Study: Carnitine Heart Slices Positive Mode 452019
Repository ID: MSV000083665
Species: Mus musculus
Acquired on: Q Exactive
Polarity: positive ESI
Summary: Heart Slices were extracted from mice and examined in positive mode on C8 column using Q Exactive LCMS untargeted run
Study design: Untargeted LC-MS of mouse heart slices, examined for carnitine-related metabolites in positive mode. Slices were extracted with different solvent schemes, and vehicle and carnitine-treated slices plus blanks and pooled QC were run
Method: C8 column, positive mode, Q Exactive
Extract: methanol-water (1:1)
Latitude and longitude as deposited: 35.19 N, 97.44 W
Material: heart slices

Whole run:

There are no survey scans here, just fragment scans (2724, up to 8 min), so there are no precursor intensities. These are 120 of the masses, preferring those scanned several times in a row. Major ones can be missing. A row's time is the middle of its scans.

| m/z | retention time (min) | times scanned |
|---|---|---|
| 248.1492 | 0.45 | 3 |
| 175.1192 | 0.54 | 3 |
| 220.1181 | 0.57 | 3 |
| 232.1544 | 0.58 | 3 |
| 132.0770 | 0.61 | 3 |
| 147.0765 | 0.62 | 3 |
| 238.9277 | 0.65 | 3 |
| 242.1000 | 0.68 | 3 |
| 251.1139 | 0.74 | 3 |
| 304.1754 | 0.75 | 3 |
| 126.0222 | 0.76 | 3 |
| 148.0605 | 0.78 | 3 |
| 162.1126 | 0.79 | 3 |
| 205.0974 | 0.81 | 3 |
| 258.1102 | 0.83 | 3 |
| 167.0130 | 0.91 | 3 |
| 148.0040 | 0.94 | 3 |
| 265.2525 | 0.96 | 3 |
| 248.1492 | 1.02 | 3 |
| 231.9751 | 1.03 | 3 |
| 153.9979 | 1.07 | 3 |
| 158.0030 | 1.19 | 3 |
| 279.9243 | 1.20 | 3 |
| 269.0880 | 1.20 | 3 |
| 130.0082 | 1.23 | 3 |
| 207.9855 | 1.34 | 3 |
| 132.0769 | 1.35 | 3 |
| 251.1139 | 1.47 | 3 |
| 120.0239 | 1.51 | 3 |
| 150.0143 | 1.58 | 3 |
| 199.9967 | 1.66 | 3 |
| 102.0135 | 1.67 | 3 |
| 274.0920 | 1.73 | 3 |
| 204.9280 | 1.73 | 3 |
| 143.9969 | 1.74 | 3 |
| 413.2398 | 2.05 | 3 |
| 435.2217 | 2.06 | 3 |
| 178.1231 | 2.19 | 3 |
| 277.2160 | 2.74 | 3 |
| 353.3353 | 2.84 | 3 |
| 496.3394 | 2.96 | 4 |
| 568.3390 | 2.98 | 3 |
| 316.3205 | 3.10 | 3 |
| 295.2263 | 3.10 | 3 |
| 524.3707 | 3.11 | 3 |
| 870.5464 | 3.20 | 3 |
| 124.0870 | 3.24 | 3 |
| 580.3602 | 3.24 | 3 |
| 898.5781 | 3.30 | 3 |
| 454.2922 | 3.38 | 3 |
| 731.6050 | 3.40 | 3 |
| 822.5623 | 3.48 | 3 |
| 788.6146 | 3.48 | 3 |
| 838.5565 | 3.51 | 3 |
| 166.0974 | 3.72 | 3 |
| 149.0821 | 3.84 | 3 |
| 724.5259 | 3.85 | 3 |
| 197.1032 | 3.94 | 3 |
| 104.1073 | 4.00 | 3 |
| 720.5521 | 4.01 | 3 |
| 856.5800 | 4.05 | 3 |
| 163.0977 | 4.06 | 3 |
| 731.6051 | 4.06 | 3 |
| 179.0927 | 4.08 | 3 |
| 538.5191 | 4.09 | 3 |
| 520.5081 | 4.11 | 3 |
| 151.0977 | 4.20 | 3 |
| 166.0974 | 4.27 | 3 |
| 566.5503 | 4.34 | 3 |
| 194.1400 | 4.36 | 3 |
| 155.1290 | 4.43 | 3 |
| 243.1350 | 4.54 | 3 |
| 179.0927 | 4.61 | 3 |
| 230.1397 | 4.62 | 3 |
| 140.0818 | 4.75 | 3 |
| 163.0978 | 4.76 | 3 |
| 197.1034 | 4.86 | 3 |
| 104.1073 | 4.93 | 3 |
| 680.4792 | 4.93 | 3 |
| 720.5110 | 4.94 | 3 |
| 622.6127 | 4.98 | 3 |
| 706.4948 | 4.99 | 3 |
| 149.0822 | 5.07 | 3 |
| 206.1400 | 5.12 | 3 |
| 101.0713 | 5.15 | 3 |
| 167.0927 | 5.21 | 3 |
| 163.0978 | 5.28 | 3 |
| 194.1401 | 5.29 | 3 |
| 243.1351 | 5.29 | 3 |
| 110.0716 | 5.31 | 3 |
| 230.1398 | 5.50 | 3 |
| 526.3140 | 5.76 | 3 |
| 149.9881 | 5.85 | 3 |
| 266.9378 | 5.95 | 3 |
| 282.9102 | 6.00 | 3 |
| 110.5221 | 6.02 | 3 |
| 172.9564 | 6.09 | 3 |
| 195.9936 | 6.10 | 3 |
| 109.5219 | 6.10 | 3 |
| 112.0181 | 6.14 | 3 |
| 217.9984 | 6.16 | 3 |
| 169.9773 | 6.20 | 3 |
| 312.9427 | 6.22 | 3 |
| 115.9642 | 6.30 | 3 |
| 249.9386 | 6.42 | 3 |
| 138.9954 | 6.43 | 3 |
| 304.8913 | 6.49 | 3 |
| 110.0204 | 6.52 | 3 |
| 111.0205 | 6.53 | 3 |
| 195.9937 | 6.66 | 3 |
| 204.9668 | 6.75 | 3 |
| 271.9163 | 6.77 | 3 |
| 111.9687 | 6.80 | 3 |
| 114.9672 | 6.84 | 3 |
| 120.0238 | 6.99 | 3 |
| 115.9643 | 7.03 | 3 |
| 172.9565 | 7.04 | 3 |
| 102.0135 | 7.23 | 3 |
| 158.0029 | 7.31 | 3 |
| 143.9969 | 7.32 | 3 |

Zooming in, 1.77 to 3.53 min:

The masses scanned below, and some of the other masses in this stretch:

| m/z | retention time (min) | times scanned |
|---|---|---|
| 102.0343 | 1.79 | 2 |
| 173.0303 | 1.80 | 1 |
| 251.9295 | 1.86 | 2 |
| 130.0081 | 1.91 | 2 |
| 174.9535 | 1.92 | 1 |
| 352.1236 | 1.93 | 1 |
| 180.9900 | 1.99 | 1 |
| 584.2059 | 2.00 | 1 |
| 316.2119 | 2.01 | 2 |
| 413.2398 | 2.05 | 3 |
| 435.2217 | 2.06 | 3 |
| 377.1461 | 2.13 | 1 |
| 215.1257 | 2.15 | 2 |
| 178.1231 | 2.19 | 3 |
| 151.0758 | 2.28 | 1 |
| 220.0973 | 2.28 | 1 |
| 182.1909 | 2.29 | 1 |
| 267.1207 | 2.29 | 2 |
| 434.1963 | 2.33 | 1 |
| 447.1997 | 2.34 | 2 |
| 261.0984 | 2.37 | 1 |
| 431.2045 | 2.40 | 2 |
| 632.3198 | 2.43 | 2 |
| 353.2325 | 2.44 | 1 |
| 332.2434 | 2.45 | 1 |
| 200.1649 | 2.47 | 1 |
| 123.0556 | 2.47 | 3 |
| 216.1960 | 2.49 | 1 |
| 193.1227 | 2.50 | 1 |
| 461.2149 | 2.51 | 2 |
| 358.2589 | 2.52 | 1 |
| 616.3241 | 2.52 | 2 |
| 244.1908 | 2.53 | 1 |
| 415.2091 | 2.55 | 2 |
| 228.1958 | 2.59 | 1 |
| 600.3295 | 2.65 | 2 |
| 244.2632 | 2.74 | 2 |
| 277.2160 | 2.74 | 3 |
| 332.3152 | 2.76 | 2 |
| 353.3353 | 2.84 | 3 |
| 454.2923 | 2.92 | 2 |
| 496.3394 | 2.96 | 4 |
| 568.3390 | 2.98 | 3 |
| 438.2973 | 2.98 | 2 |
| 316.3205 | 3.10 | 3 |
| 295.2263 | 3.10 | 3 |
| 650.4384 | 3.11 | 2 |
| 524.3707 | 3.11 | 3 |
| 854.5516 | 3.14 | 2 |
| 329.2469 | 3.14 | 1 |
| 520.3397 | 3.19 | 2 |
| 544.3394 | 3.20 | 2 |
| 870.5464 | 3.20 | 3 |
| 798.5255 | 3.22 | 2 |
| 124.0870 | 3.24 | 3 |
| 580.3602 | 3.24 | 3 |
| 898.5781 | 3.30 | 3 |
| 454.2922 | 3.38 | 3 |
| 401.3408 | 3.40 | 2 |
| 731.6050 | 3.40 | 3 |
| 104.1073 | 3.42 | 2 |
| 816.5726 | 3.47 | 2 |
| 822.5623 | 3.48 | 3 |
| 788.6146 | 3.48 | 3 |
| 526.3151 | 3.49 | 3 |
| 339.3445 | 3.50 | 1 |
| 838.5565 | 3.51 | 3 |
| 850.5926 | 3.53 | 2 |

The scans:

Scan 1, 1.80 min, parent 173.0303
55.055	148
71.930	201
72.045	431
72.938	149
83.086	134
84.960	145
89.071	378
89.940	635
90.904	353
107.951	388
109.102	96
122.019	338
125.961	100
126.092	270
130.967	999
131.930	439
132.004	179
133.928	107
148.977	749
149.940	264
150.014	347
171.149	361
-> Likely inorganic or metal-containing ion.

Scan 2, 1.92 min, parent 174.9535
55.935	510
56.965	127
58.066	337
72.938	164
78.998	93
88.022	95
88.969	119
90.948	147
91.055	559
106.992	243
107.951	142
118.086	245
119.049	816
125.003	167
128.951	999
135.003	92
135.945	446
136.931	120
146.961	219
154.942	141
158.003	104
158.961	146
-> Likely inorganic or metal-containing ion.

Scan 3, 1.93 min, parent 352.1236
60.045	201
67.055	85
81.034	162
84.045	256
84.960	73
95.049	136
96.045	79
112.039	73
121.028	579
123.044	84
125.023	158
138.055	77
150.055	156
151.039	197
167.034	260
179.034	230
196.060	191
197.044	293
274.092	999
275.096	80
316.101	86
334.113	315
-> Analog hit: Aceneuramic acid | CC(=O)NC(C(O)CC(=O)C(=O)O)C(O)C(O)C(O)CO | [M+H]+ | delta +42.0106 | +C2H2O. That gives C13H21NO10 ([M+H]+). The link is tentative.
Peak assignments:
334.113: C13H20NO9+ loss of H2O
179.034: C9H7O4+
167.034: C8H7O4+
151.039: C8H7O3+
150.055: C8H8NO2+
138.055: C7H8NO2+
125.023: C6H5O3+
123.044: C7H7O2+
121.028: C7H5O2+
112.039: C5H6NO2+
96.045: C5H6NO+
95.049: C6H7O+
84.045: C4H6NO+
81.034: C5H5O+
67.055: C5H7+
60.045: C2H6NO+

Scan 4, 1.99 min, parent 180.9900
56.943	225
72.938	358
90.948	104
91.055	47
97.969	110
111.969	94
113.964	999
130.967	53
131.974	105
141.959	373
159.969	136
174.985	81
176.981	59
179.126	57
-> Likely inorganic or metal-containing ion.

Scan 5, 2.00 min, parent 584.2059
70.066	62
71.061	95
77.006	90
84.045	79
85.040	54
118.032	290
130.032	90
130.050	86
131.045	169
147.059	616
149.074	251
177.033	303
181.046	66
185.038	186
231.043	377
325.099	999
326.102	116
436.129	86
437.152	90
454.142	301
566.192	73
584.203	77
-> Likely formula C21H37N5O10S2 ([M+H]+, ion C21H38N5O10S2+).
Peak assignments:
584.203: C21H38N5O10S2+ precursor
185.038: C7H9N2O2S+
149.074: C5H13N2OS+
147.059: C5H11N2OS+
131.045: C4H7N2O3+
130.050: C5H8NO3+
130.032: C5H8NOS+
118.032: C4H8NOS+
85.040: C3H5N2O+
84.045: C4H6NO+
77.006: C2H5OS+
71.061: C3H7N2+
70.066: C4H8N+
Possible structures for C21H37N5O10S2 [M+H]+ (probability):
CC(C)(CO)C(O)C(=O)NCCC(=O)NCCSSCC(NC(=O)CCC(N)C(=O)O)C(=O)NCC(=O)O (in silico): 0.23
other: 0.77

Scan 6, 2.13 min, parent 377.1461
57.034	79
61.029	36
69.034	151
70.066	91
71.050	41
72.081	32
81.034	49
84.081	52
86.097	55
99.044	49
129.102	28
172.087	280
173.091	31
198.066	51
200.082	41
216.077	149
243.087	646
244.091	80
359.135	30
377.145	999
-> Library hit: Riboflavin; C17H20N4O6; [M+H]+; Cc1cc2nc3c(=O)[nH]c(=O)nc-3n(CC(O)C(O)C(O)CO)c2cc1C. (Pteridines and derivatives).
Peak assignments:
377.145: C17H21N4O6+ precursor
359.135: C17H19N4O5+ loss of H2O
216.077: C11H10N3O2+
200.082: C11H10N3O+
198.066: C11H8N3O+
172.087: C10H10N3+
99.044: C5H7O2+
81.034: C5H5O+
71.050: C4H7O+
69.034: C4H5O+
61.029: C2H5O2+
57.034: C3H5O+

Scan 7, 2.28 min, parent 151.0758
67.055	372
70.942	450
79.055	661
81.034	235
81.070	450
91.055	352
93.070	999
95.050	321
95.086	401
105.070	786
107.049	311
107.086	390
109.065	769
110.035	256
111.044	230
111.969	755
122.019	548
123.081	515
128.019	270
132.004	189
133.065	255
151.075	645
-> Composition C9H11O2+; not identified further.
Peak assignments:
151.075: C9H11O2+ precursor
133.065: C9H9O+ loss of H2O
123.081: C8H11O+ loss of CO
111.044: C6H7O2+ loss of C3H4
109.065: C7H9O+ loss of C2H2O
107.086: C8H11+ loss of CO2
107.049: C7H7O+ loss of C2H4O
105.070: C8H9+ loss of CH2O2
95.086: C7H11+ loss of C2O2
95.050: C6H7O+ loss of C3H4O
93.070: C7H9+ loss of C2H2O2
91.055: C7H7+ loss of C2H4O2
81.070: C6H9+ loss of C3H2O2
81.034: C5H5O+ loss of C4H6O
79.055: C6H7+ loss of C3H4O2
67.055: C5H7+ loss of C4H4O2

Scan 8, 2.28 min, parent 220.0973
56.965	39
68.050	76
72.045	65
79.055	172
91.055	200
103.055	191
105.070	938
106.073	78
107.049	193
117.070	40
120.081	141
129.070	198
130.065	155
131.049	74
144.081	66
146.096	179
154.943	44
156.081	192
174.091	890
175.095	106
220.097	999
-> Composition C12H14NO3+; not identified further. Class: Carboxylic acids and derivatives.
Peak assignments:
220.097: C12H14NO3+ precursor
174.091: C11H12NO+ loss of CH2O2
156.081: C11H10N+ loss of CH2O2 + H2O
146.096: C10H12N+ loss of C2H2O3
144.081: C10H10N+ loss of C2H4O3
131.049: C9H7O+ loss of C3H7NO2
130.065: C9H8N+ loss of C3H6O3
129.070: C10H9+ loss of C2H5NO3
120.081: C8H10N+
117.070: C9H9+
107.049: C7H7O+
105.070: C8H9+
103.055: C8H7+
91.055: C7H7+
79.055: C6H7+
72.045: C3H6NO+
68.050: C4H6N+

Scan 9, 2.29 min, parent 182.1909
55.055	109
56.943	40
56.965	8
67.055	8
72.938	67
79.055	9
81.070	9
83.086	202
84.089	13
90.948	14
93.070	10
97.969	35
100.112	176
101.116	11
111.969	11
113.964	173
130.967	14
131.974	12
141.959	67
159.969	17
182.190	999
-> Composition C12H24N+; not identified further. Class: Organonitrogen compounds.
Peak assignments:
182.190: C12H24N+ precursor
100.112: C6H14N+ loss of C6H10
93.070: C7H9+
83.086: C6H11+ loss of C6H13N
81.070: C6H9+
79.055: C6H7+
67.055: C5H7+
55.055: C4H7+

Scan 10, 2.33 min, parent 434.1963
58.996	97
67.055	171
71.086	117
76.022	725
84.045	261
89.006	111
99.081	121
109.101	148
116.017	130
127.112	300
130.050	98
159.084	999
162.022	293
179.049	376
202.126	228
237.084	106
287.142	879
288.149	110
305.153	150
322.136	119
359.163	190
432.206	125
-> Likely formula C18H31N3O7S ([M+H]+, ion C18H32N3O7S+).
Peak assignments:
359.163: C16H27N2O5S+ loss of C2H5NO2
322.136: C16H22N2O3S+•
305.153: C13H25N2O4S+
287.142: C13H23N2O3S+
202.126: C10H20NOS+
179.049: C5H11N2O3S+
162.022: C5H8NO3S+
159.084: C8H15OS+
130.050: C5H8NO3+
127.112: C8H15O+
116.017: C4H6NOS+
109.101: C8H13+
99.081: C6H11O+
89.006: C3H5OS+
84.045: C4H6NO+
76.022: C2H6NS+
71.086: C5H11+
67.055: C5H7+
58.996: C2H3S+
Possible structures for C18H31N3O7S [M+H]+ (probability):
CCCCCC(=O)CCSCC(NC(=O)CCC(N)C(=O)O)C(=O)NCC(=O)O (in silico): 0.21
other: 0.79

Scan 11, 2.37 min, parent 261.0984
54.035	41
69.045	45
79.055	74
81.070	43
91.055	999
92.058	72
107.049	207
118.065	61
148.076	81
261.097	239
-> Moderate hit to Benznidazole, c1cccc(CNC(=O)Cn2ccnc2[N+](=O)[O-])c1; C12H12N4O3 as [M+H]+. The formula is firmer than the structure.
Peak assignments:
261.097: C12H13N4O3+ precursor
148.076: C9H10NO+
118.065: C8H8N+
107.049: C7H7O+
91.055: C7H7+
79.055: C6H7+
69.045: C3H5N2+
54.035: C3H4N+

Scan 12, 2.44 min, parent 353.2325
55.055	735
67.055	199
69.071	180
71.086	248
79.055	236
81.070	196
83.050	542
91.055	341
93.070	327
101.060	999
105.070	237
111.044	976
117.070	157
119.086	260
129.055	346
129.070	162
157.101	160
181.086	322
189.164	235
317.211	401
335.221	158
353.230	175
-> Composition C20H33O5+; not identified further.
Peak assignments:
353.230: C20H33O5+ precursor
189.164: C14H21+
181.086: C10H13O3+
157.101: C12H13+
129.070: C10H9+
129.055: C6H9O3+
119.086: C9H11+
117.070: C9H9+
111.044: C6H7O2+
105.070: C8H9+
101.060: C5H9O2+
93.070: C7H9+
91.055: C7H7+
83.050: C5H7O+
81.070: C6H9+
79.055: C6H7+
71.086: C5H11+
69.071: C5H9+
67.055: C5H7+
55.055: C4H7+

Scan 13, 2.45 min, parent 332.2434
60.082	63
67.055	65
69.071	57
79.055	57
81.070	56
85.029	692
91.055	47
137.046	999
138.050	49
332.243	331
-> acylcarnitine; CAR 10:0;O; C17H33NO5; [M+H]+.
Peak assignments:
332.243: C17H34NO5+ precursor
137.046: C4H9O5+
91.055: C7H7+
85.029: C4H5O2+
81.070: C6H9+
79.055: C6H7+
69.071: C5H9+
67.055: C5H7+
60.082: C3H10N+

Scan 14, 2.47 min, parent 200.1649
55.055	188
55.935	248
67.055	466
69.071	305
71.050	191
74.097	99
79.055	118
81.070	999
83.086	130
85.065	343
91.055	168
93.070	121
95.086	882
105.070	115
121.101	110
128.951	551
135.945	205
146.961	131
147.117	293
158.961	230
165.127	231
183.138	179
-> Composition C11H22NO2+; not identified further.
Peak assignments:
183.138: C11H19O2+ loss of NH3
165.127: C11H17O+ loss of H2O + NH3
147.117: C11H15+ loss of 2 H2O + NH3
121.101: C9H13+
105.070: C8H9+
95.086: C7H11+
93.070: C7H9+
91.055: C7H7+
85.065: C5H9O+
83.086: C6H11+
81.070: C6H9+
79.055: C6H7+
71.050: C4H7O+
69.071: C5H9+
67.055: C5H7+
55.055: C4H7+

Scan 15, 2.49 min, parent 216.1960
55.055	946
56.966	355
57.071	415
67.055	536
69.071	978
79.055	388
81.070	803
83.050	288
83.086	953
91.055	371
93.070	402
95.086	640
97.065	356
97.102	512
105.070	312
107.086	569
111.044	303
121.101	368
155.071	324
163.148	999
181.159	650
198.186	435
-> Composition C12H26NO2+; not identified further.
Peak assignments:
198.186: C12H24NO+ loss of H2O
181.159: C12H21O+ loss of H2O + NH3
163.148: C12H19+ loss of 2 H2O + NH3
121.101: C9H13+
107.086: C8H11+
105.070: C8H9+
97.102: C7H13+
97.065: C6H9O+
95.086: C7H11+
93.070: C7H9+
91.055: C7H7+
83.086: C6H11+
83.050: C5H7O+
81.070: C6H9+
79.055: C6H7+
69.071: C5H9+
67.055: C5H7+
57.071: C4H9+
55.055: C4H7+

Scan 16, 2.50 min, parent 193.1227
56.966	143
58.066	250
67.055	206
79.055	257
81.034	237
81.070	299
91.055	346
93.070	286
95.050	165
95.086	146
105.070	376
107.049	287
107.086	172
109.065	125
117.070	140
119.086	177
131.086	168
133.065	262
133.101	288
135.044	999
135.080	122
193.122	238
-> Composition C12H17O2+; not identified further.
Peak assignments:
193.122: C12H17O2+ precursor
135.080: C9H11O+ loss of C3H6O
135.044: C8H7O2+ loss of C4H10
133.101: C10H13+ loss of C2H4O2
133.065: C9H9O+ loss of C3H8O
131.086: C10H11+ loss of C2H6O2
119.086: C9H11+ loss of C3H6O2
117.070: C9H9+ loss of C3H8O2
109.065: C7H9O+ loss of C5H8O
107.086: C8H11+ loss of C4H6O2
107.049: C7H7O+ loss of C5H10O
105.070: C8H9+ loss of C4H8O2
95.086: C7H11+ loss of C5H6O2
95.050: C6H7O+ loss of C6H10O
93.070: C7H9+
91.055: C7H7+
81.070: C6H9+
81.034: C5H5O+
79.055: C6H7+
67.055: C5H7+

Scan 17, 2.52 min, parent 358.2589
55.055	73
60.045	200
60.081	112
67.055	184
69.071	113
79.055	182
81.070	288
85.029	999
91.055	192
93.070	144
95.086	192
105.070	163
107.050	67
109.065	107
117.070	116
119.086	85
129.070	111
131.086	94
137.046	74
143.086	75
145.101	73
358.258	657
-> [M+H]+ of CAR 12:1;O, C19H35NO5 (rule-based lipid annotation).
Peak assignments:
358.258: C19H36NO5+ precursor
145.101: C11H13+
143.086: C11H11+
131.086: C10H11+
129.070: C10H9+
119.086: C9H11+
117.070: C9H9+
109.065: C7H9O+
107.050: C7H7O+
105.070: C8H9+
95.086: C7H11+
93.070: C7H9+
91.055: C7H7+
85.029: C4H5O2+
81.070: C6H9+
79.055: C6H7+
69.071: C5H9+
67.055: C5H7+
60.081: C3H10N+
60.045: C2H6NO+
55.055: C4H7+

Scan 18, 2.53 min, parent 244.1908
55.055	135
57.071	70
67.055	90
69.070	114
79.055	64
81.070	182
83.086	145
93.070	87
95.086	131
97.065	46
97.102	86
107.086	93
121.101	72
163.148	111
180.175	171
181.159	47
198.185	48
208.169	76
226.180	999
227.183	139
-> Likely formula C13H25NO3 ([M+H]+, ion C13H26NO3+). Class: Fatty Acyls.
Peak assignments:
226.180: C13H24NO2+ loss of H2O
208.169: C13H22NO+ loss of 2 H2O
198.185: C12H24NO+ loss of CH2O2
181.159: C12H21O+ loss of CH5NO2
180.175: C12H22N+ loss of CH2O2 + H2O
163.148: C12H19+
121.101: C9H13+
107.086: C8H11+
97.102: C7H13+
97.065: C6H9O+
95.086: C7H11+
93.070: C7H9+
83.086: C6H11+
81.070: C6H9+
79.055: C6H7+
69.070: C5H9+
67.055: C5H7+
57.071: C4H9+
55.055: C4H7+
Possible structures for C13H25NO3 [M+H]+ (probability):
13-amino-13-oxotridecanoic acid, NC(=O)CCCCCCCCCCCC(=O)O (in silico): 0.21
other: 0.79

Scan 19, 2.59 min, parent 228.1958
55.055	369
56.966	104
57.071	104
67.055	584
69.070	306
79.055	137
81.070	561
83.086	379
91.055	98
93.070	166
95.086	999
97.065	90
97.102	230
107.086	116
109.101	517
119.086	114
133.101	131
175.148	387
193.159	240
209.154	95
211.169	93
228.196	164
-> Composition C13H26NO2+; not identified further.
Peak assignments:
228.196: C13H26NO2+ precursor
193.159: C13H21O+ loss of H2O + NH3
175.148: C13H19+ loss of 2 H2O + NH3
133.101: C10H13+
119.086: C9H11+
109.101: C8H13+
107.086: C8H11+
97.102: C7H13+
97.065: C6H9O+
95.086: C7H11+
93.070: C7H9+
91.055: C7H7+
83.086: C6H11+
81.070: C6H9+
79.055: C6H7+
69.070: C5H9+
67.055: C5H7+
57.071: C4H9+
55.055: C4H7+

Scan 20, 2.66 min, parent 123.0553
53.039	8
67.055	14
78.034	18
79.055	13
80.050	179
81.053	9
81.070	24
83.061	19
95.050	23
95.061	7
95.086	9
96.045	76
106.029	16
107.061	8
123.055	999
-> [M+H]+ of C6H6N2O. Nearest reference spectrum Nicotinamide, NC(=O)c1cccnc1; the fit is partial, so an isomer is as likely. The isomer Isonicotinamide (NC(=O)c1ccncc1) fits about as well. (Organoheterocyclic compounds / Pyridines and derivatives).
Peak assignments:
123.055: C6H7N2O+ precursor
106.029: C6H4NO+ loss of NH3
96.045: C5H6NO+ loss of HCN
80.050: C5H6N+ loss of HNCO
78.034: C5H4N+ loss of CH3NO
53.039: C4H5+ loss of C2H2N2O

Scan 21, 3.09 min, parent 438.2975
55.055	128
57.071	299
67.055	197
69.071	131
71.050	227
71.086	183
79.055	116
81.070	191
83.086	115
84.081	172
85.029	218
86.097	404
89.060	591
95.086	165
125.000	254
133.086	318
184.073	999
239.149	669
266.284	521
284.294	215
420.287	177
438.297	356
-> Likely the lipid LPE O-16:1 (C21H44NO6P, [M+H]+). A better scan would help confirm this.
Peak assignments:
438.297: C21H45NO6P+ precursor
420.287: C21H43NO5P+ loss of H2O
184.073: C5H15NO4P+
125.000: C2H6O4P+
95.086: C7H11+
86.097: C5H12N+
85.029: C4H5O2+
84.081: C5H10N+
83.086: C6H11+
81.070: C6H9+
79.055: C6H7+
71.086: C5H11+
71.050: C4H7O+
69.071: C5H9+
67.055: C5H7+
57.071: C4H9+
55.055: C4H7+

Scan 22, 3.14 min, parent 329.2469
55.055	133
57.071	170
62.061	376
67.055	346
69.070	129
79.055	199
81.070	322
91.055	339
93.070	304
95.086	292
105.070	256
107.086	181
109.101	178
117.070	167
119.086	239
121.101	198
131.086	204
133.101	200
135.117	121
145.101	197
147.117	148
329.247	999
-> Composition C22H33O2+; not identified further.
Peak assignments:
329.247: C22H33O2+ precursor
147.117: C11H15+
145.101: C11H13+
135.117: C10H15+
133.101: C10H13+
131.086: C10H11+
121.101: C9H13+
119.086: C9H11+
117.070: C9H9+
109.101: C8H13+
107.086: C8H11+
105.070: C8H9+
95.086: C7H11+
93.070: C7H9+
91.055: C7H7+
81.070: C6H9+
79.055: C6H7+
69.070: C5H9+
67.055: C5H7+
57.071: C4H9+
55.055: C4H7+

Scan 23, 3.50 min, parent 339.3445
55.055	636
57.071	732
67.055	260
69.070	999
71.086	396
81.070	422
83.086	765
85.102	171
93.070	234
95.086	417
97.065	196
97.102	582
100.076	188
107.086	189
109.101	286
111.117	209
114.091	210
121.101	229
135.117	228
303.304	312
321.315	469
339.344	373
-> [M+H]+ of FA 22:1 amide, C22H43NO. The selected precursor is its M+1 isotope peak.

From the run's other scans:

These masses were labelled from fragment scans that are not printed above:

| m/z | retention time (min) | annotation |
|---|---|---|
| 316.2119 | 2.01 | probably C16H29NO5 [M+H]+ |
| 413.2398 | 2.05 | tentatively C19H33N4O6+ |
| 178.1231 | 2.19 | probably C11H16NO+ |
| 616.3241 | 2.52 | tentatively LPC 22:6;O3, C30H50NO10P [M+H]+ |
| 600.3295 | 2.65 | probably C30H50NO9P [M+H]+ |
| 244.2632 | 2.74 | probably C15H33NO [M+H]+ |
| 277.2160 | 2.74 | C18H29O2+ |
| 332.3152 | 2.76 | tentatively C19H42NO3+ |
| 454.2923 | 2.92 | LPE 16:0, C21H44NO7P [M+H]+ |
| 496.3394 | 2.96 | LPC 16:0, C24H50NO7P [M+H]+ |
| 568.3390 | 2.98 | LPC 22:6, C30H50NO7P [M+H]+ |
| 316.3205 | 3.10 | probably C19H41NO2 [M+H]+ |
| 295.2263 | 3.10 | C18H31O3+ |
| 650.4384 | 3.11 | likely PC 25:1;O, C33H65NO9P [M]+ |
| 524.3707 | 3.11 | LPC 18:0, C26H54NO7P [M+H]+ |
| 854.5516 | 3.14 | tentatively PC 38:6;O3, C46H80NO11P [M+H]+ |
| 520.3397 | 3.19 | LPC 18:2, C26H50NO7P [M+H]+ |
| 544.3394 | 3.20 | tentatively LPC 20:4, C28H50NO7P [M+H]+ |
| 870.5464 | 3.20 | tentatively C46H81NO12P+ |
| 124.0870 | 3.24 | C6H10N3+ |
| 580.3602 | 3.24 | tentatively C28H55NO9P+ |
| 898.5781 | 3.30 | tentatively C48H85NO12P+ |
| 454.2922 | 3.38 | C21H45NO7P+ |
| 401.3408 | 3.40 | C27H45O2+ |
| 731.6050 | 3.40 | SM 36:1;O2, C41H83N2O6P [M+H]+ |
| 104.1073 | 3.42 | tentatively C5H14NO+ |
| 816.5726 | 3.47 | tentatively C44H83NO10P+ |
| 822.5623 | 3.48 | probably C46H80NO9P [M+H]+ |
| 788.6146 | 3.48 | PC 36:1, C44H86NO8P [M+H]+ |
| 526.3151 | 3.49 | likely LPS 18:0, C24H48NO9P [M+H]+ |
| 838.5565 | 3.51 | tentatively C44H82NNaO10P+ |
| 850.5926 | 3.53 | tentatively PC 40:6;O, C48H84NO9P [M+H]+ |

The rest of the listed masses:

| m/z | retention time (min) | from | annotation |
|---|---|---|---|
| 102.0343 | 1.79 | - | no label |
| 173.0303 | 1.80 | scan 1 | probably an inorganic or metal-containing ion |
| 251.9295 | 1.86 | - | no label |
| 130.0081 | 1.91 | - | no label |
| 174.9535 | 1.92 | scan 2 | probably an inorganic or metal-containing ion |
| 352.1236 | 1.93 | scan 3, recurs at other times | probably C13H21NO10 [M+H]+ (perhaps background, or a peak's tail) |
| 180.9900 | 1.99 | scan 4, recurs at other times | probably an inorganic or metal-containing ion (perhaps background, or a peak's tail) |
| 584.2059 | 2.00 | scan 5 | probably C21H37N5O10S2 [M+H]+ |
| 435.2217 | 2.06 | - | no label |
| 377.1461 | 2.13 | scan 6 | putatively Riboflavin, C17H20N4O6 [M+H]+ |
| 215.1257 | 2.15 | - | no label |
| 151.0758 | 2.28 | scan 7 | C9H11O2+ |
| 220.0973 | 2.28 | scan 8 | C12H14NO3+ |
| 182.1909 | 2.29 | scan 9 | C12H24N+ |
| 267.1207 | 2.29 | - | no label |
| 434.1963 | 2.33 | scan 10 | probably C18H31N3O7S [M+H]+ |
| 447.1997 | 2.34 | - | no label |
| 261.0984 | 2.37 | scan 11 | tentatively Benznidazole or an isomer, C12H12N4O3 [M+H]+ |
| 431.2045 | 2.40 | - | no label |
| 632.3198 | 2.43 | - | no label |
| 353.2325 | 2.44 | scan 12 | C20H33O5+ |
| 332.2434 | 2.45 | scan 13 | CAR 10:0;O, C17H33NO5 [M+H]+ |
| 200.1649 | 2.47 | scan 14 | C11H22NO2+ |
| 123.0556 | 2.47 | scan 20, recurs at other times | tentatively Nicotinamide or an isomer, C6H6N2O [M+H]+ (perhaps background, or a peak's tail) |
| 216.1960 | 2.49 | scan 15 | C12H26NO2+ |
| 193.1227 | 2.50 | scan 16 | C12H17O2+ |
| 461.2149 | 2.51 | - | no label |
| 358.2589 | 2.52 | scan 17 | CAR 12:1;O, C19H35NO5 [M+H]+ |
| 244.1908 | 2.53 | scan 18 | probably C13H25NO3 [M+H]+ |
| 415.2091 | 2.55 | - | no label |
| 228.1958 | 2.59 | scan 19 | C13H26NO2+ |
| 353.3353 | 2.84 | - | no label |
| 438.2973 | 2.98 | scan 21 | likely LPE O-16:1, C21H44NO6P [M+H]+ |
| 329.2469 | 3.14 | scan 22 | C22H33O2+ |
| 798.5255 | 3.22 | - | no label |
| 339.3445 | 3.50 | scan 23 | perhaps an isotope peak of C22H44NO+ |